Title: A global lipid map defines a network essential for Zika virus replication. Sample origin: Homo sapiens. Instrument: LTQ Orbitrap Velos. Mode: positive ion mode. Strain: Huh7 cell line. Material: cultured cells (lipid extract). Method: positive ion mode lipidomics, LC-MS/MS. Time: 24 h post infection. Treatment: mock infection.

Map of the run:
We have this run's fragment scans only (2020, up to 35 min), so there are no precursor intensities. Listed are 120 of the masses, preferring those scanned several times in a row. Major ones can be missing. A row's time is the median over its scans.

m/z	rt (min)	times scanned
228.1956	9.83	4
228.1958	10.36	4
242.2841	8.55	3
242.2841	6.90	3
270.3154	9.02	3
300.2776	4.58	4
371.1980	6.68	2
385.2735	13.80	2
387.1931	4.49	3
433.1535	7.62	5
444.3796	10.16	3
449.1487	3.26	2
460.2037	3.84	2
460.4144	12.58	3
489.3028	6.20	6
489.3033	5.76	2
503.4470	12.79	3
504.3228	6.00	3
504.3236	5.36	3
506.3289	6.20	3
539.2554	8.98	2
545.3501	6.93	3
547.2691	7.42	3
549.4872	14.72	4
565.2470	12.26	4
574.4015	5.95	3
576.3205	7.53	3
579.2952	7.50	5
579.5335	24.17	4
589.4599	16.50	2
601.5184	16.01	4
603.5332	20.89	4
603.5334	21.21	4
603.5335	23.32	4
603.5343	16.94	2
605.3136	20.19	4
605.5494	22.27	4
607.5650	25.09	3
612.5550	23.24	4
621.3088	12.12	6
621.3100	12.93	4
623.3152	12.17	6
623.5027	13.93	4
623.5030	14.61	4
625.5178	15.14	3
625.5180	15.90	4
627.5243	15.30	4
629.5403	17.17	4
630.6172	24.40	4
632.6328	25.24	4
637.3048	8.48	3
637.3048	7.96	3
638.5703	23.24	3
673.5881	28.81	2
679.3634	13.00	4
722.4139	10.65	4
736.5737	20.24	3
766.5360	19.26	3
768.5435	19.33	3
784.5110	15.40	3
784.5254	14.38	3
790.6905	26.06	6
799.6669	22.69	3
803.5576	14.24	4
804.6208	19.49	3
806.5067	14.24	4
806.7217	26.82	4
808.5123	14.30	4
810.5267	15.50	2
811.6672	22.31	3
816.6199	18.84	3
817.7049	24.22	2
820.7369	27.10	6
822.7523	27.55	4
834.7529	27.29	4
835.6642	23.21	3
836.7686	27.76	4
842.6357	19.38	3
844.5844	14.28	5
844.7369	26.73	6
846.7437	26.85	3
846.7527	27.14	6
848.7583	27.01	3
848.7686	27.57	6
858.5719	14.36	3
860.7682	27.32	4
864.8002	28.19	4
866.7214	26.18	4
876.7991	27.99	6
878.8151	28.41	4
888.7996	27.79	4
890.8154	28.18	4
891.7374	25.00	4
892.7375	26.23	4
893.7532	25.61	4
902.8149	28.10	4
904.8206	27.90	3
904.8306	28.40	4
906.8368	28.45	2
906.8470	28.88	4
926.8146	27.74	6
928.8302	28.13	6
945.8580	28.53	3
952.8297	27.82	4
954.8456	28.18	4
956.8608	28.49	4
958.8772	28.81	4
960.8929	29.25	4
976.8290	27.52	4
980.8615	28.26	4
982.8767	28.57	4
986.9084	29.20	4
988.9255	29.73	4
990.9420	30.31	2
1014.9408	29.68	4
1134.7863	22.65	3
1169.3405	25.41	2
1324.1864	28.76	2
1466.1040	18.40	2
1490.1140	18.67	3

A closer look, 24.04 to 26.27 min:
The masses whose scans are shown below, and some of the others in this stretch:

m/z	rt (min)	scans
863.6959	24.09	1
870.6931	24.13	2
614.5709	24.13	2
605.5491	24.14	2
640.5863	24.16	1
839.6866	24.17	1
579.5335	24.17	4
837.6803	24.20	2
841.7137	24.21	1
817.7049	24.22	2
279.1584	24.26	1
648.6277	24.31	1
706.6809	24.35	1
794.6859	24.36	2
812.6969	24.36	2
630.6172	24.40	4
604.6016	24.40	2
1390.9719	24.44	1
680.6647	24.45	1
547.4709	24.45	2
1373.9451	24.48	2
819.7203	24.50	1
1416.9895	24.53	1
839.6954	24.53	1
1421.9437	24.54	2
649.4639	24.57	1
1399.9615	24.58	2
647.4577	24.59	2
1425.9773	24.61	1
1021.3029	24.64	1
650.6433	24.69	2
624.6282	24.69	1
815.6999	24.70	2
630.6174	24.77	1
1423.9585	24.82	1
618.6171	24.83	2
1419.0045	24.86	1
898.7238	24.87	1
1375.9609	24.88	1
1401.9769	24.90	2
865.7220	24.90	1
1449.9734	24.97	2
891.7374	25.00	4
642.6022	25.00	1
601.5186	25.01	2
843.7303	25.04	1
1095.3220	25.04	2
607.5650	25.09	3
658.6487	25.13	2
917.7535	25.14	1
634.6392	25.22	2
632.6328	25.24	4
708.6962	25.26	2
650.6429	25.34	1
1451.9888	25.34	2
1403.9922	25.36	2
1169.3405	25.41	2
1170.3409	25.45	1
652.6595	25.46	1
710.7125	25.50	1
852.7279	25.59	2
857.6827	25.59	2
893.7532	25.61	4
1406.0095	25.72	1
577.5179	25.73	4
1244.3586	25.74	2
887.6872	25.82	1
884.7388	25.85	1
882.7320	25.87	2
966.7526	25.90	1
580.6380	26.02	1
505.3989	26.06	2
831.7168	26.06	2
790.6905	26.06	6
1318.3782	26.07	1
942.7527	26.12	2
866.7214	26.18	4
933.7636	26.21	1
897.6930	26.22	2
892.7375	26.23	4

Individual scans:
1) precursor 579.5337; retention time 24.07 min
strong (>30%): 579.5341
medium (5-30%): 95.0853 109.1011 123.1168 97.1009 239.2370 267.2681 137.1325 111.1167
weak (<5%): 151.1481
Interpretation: Ion formula C37H71O4+; adduct and structure open.
Peak formulas, by exact mass:
  95.0853 = C7H11+
  97.1009 = C7H13+
  109.1011 = C8H13+
  111.1167 = C8H15+
  123.1168 = C9H15+
  137.1325 = C10H17+
  151.1481 = C11H19+
  239.2370 = C16H31O+
  267.2681 = C18H35O+
  579.5341 = C37H71O4+ precursor

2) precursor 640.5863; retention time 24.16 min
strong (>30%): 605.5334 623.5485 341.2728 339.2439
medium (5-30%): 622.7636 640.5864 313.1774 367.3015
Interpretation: Best ion formula, uncertain: C39H78NO5+.

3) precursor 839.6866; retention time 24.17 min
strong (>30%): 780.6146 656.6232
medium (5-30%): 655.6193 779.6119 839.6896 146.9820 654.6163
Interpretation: Best ion formula, uncertain: C47H95N2NaO6P+. What was isolated is the M+2 isotope of that ion.

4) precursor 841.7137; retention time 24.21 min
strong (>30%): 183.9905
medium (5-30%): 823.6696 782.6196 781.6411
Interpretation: Best ion formula, uncertain: C49H98N2O6P+. This scan alone may not settle the call.

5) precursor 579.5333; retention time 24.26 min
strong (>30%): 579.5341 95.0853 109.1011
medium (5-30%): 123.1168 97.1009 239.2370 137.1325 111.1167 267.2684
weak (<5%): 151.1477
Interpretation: Ion formula C37H71O4+; adduct and structure open.
Peak formulas, by exact mass:
  95.0853 = C7H11+
  97.1009 = C7H13+
  109.1011 = C8H13+
  111.1167 = C8H15+
  123.1168 = C9H15+
  137.1325 = C10H17+
  151.1477 = C11H19+
  239.2370 = C16H31O+
  267.2684 = C18H35O+
  579.5341 = C37H71O4+ precursor

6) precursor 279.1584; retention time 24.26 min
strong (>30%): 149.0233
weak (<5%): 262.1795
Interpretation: Likely formula C16H22O4 ([M+H]+, ion C16H23O4+).
Peak formulas, by exact mass:
  149.0233 = C8H5O3+
Candidates for C16H22O4 [M+H]+, with the chance of each:
  Dibutyl phthalate, CCCCOC(=O)c1ccccc1C(=O)OCCCC: 29%
  Diisobutyl phthalate, CC(C)COC(=O)c1ccccc1C(=O)OCC(C)C: 8%
  Octyl hydrogen phthalate, CCCCCCCCOC(=O)c1ccccc1C(=O)O: 6%
  none of these: 57%

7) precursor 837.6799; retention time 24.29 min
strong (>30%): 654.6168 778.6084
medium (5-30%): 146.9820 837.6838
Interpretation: Probably SM 42:1;O2, C47H95N2O6P, as [M+Na]+.
Peak formulas, by exact mass:
  146.9820 = C2H5NaO4P+
  778.6084 = C44H86NNaO6P+ (loss of C3H9N)
  837.6838 = C47H95N2NaO6P+ precursor

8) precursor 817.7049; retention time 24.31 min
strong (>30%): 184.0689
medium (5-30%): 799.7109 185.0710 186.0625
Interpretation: Best ion formula, uncertain: C47H96N2O6P+. What was isolated is the M+2 isotope of that ion.

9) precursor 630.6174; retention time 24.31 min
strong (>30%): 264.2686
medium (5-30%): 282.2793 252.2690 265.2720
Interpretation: Ion formula C42H80NO2+; adduct and structure open.
Peak formulas, by exact mass:
  252.2690 = C17H34N+
  264.2686 = C18H34N+
  282.2793 = C18H36NO+

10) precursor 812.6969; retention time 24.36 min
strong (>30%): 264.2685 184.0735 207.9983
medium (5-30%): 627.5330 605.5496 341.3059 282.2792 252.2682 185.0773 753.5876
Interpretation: [M+H]+ of HexCer 18:1;O2/24:0, C48H93NO8 (rule-based lipid annotation). Double-bond positions are not determined.
Peak formulas, by exact mass:
  252.2682 = C17H34N+
  264.2685 = C18H34N+
  282.2792 = C18H36NO+
  341.3059 = C21H41O3+
  605.5496 = C39H73O4+

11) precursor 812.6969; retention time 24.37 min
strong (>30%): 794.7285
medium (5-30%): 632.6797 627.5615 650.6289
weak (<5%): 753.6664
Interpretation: Best ion formula, uncertain: C48H94NO8+. Some main peaks are unassigned, so the spectrum may be mixed.

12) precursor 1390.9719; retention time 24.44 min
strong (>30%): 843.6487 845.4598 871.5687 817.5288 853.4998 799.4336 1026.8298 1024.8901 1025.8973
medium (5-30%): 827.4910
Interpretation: Best ion formula, uncertain: C75H142NO17P2+. This ion alone may not settle the call.

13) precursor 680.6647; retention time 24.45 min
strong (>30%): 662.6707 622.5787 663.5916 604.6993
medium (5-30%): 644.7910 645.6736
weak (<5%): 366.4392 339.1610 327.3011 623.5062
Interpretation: Likely inorganic or metal-containing ion.

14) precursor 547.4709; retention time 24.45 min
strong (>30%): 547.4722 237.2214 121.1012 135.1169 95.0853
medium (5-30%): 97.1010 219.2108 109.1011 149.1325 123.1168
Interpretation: Likely formula C35H64O5 ([M+H-H2O]+, ion C35H63O4+).
Peak formulas, by exact mass:
  95.0853 = C7H11+
  97.1010 = C7H13+
  109.1011 = C8H13+
  121.1012 = C9H13+
  123.1168 = C9H15+
  135.1169 = C10H15+
  149.1325 = C11H17+
  219.2108 = C16H27+
  237.2214 = C16H29O+
  547.4722 = C35H63O4+ precursor

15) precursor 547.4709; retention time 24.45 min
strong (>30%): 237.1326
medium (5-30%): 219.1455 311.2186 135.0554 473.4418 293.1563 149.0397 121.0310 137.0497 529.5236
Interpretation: Ion formula C35H63O4+; adduct and structure open. This scan alone may not settle the call. Some main peaks are unassigned, so the spectrum may be mixed.

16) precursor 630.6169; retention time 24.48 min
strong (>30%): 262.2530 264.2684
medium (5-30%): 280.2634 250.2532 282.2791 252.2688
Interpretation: Lipid: Cer 42:2;O2 (C42H81NO3, [M+H-H2O]+). Sum composition; the individual chains are not resolved.
Peak formulas, by exact mass:
  250.2532 = C17H32N+
  252.2688 = C17H34N+
  262.2530 = C18H32N+
  264.2684 = C18H34N+
  280.2634 = C18H34NO+
  282.2791 = C18H36NO+

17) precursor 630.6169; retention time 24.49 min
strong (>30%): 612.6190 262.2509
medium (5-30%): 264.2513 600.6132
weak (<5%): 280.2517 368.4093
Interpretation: Ion formula C42H80NO2+; adduct and structure open. This scan alone may not settle the call. Some main peaks are unassigned, so the spectrum may be mixed.

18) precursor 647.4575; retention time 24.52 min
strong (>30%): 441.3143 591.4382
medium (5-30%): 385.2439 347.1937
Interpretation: Ion formula C42H64O3P+; adduct and structure open. This scan alone may not settle the call.

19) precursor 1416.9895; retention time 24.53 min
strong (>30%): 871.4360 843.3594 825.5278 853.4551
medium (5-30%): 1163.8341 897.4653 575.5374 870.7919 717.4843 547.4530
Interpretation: Best ion formula, uncertain: C77H144NO17P2+. This scan alone may not settle the call. Some main peaks are unassigned, so the spectrum may be mixed.

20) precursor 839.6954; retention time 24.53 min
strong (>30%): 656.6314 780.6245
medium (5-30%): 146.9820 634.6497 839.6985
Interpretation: Likely formula C47H97N2O6P ([M+Na]+, ion C47H97N2NaO6P+).
Peak formulas, by exact mass:
  146.9820 = C2H5NaO4P+
  634.6497 = C42H84NO2+
  780.6245 = C44H88NNaO6P+ (loss of C3H9N)
  839.6985 = C47H97N2NaO6P+ precursor

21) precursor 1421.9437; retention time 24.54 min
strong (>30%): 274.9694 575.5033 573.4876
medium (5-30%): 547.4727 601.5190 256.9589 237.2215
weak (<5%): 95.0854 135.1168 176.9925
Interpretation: Tentatively the lipid CL 68:5 (C77H140O17P2, [M+Na]+). This ion alone may not settle the call.
Peak formulas, by exact mass:
  237.2215 = C16H29O+
  256.9589 = C3H8NaO8P2+
  274.9694 = C3H10NaO9P2+

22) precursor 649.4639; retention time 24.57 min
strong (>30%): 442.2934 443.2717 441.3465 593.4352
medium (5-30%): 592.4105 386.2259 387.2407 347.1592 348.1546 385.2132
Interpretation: Best ion formula, uncertain: C42H64O3P+. What was isolated is the M+2 isotope of that ion.

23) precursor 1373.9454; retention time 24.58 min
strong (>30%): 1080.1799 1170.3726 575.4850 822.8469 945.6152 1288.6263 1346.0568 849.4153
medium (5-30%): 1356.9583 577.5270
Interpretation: Best ion formula, uncertain: C75H139O17P2+. This ion alone may not settle the call. Some main peaks are unassigned, so the spectrum may be mixed.

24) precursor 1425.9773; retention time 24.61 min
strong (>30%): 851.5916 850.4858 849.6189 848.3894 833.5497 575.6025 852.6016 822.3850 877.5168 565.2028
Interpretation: Best ion formula, uncertain: C77H144NaO17P2+. This scan alone may not settle the call. Some main peaks are unassigned, so the spectrum may be mixed.

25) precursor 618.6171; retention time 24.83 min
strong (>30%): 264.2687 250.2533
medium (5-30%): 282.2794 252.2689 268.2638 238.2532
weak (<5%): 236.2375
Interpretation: Cer 41:1;O2, C41H81NO3, [M+H-H2O]+; ceramide by its class-specific fragments. Sum composition; the individual chains are not resolved.
Peak formulas, by exact mass:
  238.2532 = C16H32N+
  250.2533 = C17H32N+
  252.2689 = C17H34N+
  264.2687 = C18H34N+
  268.2638 = C17H34NO+
  282.2794 = C18H36NO+

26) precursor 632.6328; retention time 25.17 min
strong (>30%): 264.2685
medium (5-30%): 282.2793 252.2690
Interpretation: [M+H-H2O]+ of Cer 18:1;O2/24:0, C42H83NO3 (rule-based lipid annotation). Double-bond positions are not determined.
Peak formulas, by exact mass:
  252.2690 = C17H34N+
  264.2685 = C18H34N+
  282.2793 = C18H36NO+

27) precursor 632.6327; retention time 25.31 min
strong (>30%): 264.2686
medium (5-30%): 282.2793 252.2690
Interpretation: Level 3: Cer 18:1;O2/24:0 | C42H83NO3 | [M+H-H2O]+.
Peak formulas, by exact mass:
  252.2690 = C17H34N+
  264.2686 = C18H34N+
  282.2793 = C18H36NO+

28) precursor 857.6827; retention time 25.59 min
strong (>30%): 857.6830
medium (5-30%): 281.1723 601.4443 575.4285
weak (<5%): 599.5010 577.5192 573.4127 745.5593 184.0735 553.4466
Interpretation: Likely formula C51H94O8 ([M+Na]+, ion C51H94NaO8+). Likely class: Glycerolipids.
Peak formulas, by exact mass:
  281.1723 = C14H26NaO4+
  553.4466 = C33H61O6+
  573.4127 = C33H58NaO6+
  577.5192 = C37H69O4+
  601.4443 = C35H62NaO6+
  745.5593 = C43H78NaO8+
  857.6830 = C51H94NaO8+ precursor

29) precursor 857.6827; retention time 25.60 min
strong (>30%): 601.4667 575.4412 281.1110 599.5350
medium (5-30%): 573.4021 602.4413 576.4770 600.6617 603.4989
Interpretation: Ion formula C51H94NaO8+; adduct and structure open. This scan alone may not settle the call.

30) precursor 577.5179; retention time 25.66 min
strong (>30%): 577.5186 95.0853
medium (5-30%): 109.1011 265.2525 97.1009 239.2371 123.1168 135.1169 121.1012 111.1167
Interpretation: Ion formula C37H69O4+; adduct and structure open.
Peak formulas, by exact mass:
  95.0853 = C7H11+
  97.1009 = C7H13+
  109.1011 = C8H13+
  111.1167 = C8H15+
  121.1012 = C9H13+
  123.1168 = C9H15+
  135.1169 = C10H15+
  239.2371 = C16H31O+
  265.2525 = C18H33O+
  577.5186 = C37H69O4+ precursor

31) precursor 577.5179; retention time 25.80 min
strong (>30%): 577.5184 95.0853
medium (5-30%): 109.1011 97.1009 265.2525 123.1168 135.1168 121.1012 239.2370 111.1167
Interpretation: Ion formula C37H69O4+; adduct and structure open.
Peak formulas, by exact mass:
  95.0853 = C7H11+
  97.1009 = C7H13+
  109.1011 = C8H13+
  111.1167 = C8H15+
  121.1012 = C9H13+
  123.1168 = C9H15+
  135.1168 = C10H15+
  239.2370 = C16H31O+
  265.2525 = C18H33O+
  577.5184 = C37H69O4+ precursor

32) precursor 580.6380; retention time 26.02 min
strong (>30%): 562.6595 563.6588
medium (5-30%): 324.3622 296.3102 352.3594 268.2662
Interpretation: Best ion formula, uncertain: C39H82NO+. This scan alone may not settle the call.

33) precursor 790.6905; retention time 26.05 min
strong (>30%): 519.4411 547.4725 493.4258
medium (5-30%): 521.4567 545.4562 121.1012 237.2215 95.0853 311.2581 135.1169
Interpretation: Level 3: TG 46:3 | C49H88O6 | [M+NH4]+.
Peak formulas, by exact mass:
  95.0853 = C7H11+
  121.1012 = C9H13+
  135.1169 = C10H15+
  237.2215 = C16H29O+
  311.2581 = C19H35O3+
  493.4258 = C31H57O4+
  519.4411 = C33H59O4+
  521.4567 = C33H61O4+
  545.4562 = C35H61O4+
  547.4725 = C35H63O4+

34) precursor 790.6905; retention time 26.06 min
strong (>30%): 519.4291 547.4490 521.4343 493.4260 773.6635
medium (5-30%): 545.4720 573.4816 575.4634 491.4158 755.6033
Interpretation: Ion formula C49H92NO6+; adduct and structure open.
Peak formulas, by exact mass:
  493.4260 = C31H57O4+
  519.4291 = C32H57NO4+•
  773.6635 = C49H89O6+ (loss of NH3)

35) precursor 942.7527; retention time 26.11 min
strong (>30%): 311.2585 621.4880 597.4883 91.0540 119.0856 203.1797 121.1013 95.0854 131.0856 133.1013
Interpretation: [M+NH4]+ of TG 58:11, C61H96O6 (rule-based lipid annotation).
Peak formulas, by exact mass:
  91.0540 = C7H7+
  95.0854 = C7H11+
  119.0856 = C9H11+
  121.1013 = C9H13+
  131.0856 = C10H11+
  133.1013 = C10H13+
  203.1797 = C15H23+
  311.2585 = C19H35O3+
  597.4883 = C39H65O4+
  621.4880 = C41H65O4+

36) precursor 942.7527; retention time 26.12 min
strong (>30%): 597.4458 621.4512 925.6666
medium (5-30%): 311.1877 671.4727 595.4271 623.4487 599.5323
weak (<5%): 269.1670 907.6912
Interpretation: Ion formula C61H100NO6+; adduct and structure open. This scan alone may not settle the call.

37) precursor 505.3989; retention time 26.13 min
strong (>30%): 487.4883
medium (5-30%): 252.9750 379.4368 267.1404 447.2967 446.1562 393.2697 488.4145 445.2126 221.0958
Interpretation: Ion formula C30H53N2O4+; adduct and structure open. This scan alone may not settle the call.

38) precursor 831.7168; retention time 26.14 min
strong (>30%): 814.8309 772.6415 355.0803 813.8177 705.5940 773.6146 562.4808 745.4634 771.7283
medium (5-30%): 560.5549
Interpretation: Best ion formula, uncertain: C51H95N2O6+. This ion alone may not settle the call.

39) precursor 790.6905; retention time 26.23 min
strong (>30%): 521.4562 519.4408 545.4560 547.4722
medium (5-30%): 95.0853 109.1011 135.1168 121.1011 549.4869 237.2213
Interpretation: triacylglycerol; TG 46:3; C49H88O6; [M+NH4]+. Sum composition; the individual chains are not resolved.
Peak formulas, by exact mass:
  95.0853 = C7H11+
  109.1011 = C8H13+
  121.1011 = C9H13+
  135.1168 = C10H15+
  237.2213 = C16H29O+
  519.4408 = C33H59O4+
  521.4562 = C33H61O4+
  545.4560 = C35H61O4+
  547.4722 = C35H63O4+
  549.4869 = C35H65O4+

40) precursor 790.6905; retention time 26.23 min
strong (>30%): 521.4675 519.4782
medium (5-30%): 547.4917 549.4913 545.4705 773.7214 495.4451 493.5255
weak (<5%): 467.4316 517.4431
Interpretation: Best ion formula, uncertain: C49H92NO6+.

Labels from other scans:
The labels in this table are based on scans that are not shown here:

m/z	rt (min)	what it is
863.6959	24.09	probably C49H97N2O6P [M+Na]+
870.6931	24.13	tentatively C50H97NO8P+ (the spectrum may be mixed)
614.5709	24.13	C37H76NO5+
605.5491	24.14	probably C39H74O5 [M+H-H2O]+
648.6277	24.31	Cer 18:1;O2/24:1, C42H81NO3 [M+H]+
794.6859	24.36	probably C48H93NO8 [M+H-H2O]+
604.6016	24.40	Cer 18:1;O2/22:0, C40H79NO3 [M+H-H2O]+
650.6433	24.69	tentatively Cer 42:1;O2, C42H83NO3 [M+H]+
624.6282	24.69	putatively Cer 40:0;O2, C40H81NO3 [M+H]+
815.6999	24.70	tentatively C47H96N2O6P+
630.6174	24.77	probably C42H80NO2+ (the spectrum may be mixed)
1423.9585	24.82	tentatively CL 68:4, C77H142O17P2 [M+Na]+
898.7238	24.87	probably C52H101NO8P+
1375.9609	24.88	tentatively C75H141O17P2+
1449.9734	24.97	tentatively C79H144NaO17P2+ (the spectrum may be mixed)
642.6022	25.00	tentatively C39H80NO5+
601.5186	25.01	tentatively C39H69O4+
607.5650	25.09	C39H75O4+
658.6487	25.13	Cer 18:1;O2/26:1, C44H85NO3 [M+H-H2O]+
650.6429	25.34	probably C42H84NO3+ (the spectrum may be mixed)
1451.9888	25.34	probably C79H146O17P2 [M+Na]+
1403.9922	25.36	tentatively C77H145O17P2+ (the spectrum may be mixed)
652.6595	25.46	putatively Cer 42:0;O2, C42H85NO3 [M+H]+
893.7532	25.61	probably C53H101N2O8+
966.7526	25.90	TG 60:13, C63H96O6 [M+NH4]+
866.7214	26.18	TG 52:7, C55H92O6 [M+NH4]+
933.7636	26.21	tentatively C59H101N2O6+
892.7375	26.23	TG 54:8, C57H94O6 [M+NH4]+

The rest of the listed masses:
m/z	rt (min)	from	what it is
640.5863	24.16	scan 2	tentatively C39H78NO5+
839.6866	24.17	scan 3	perhaps an isotope peak of C47H95N2NaO6P+
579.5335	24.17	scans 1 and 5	C37H71O4+
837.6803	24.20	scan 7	likely SM 42:1;O2, C47H95N2O6P [M+Na]+
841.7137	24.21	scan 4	tentatively C49H98N2O6P+
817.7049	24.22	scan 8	perhaps an isotope peak of C47H96N2O6P+
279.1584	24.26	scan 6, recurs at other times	probably C16H22O4 [M+H]+ (perhaps background, or a peak's tail)
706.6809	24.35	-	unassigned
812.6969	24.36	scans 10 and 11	HexCer 18:1;O2/24:0, C48H93NO8 [M+H]+
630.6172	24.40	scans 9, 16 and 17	Cer 42:2;O2, C42H81NO3 [M+H-H2O]+
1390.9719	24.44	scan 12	tentatively C75H142NO17P2+
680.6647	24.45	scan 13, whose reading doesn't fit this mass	unassigned
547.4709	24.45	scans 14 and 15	probably C35H64O5 [M+H-H2O]+
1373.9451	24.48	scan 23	tentatively C75H139O17P2+ (the spectrum may be mixed)
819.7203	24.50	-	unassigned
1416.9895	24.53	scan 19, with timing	probably [M+NH4]+ of the molecule that gives 1421.9437 (tentatively CL 68:5)
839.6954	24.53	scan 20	probably C47H97N2O6P [M+Na]+
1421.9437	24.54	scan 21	tentatively CL 68:5, C77H140O17P2 [M+Na]+
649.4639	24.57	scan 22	perhaps an isotope peak of C42H64O3P+
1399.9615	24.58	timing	probably [M+H]+ of the molecule that gives 1421.9437 (tentatively CL 68:5)
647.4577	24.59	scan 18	probably C42H64O3P+
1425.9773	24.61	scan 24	tentatively C77H144NaO17P2+ (the spectrum may be mixed)
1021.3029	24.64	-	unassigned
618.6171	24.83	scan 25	Cer 41:1;O2, C41H81NO3 [M+H-H2O]+
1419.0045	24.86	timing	probably [M+NH4]+ of the molecule that gives 1423.9585 (tentatively CL 68:4)
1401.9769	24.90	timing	probably [M+H]+ of the molecule that gives 1423.9585 (tentatively CL 68:4)
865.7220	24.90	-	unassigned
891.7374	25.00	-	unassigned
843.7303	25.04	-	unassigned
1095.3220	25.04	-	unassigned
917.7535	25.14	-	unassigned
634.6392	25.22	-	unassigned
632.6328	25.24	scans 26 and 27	Cer 18:1;O2/24:0, C42H83NO3 [M+H-H2O]+
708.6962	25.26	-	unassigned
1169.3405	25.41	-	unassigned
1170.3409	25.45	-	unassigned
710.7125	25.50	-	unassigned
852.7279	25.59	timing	probably [M+NH4]+ of the molecule that gives 857.6827 (C51H94O8)
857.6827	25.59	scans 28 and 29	probably C51H94O8 [M+Na]+
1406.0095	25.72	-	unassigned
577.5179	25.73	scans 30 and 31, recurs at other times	C37H69O4+ (perhaps background, or a peak's tail)
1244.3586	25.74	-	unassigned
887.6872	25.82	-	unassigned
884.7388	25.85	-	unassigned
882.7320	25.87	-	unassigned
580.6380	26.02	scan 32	tentatively C39H82NO+
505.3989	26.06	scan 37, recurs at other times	probably C30H53N2O4+ (perhaps background, or a peak's tail)
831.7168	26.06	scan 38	tentatively C51H95N2O6+
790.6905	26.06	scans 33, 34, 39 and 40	TG 46:3, C49H88O6 [M+NH4]+
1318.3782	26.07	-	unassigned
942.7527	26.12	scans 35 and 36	TG 58:11, C61H96O6 [M+NH4]+
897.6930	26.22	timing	probably [M+Na]+ of the molecule that gives 892.7375 (TG 54:8)

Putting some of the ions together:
- At 24.54 min, 3 masses probably come from one molecule, tentatively CL 68:5 (C77H140O17P2): 1421.9437 [M+Na]+, 1399.9615 [M+H]+ and 1416.9895 [M+NH4]+.
- At 24.82 min, 3 masses probably come from one molecule, tentatively CL 68:4 (C77H142O17P2): 1423.9585 [M+Na]+, 1401.9769 [M+H]+ and 1419.0045 [M+NH4]+.
- At 25.59 min, 2 masses probably come from one molecule, C51H94O8: 857.6827 [M+Na]+ and 852.7279 [M+NH4]+.
- At 26.23 min, 2 masses probably come from one molecule, TG 54:8 (C57H94O6): 892.7375 [M+NH4]+ and 897.6930 [M+Na]+.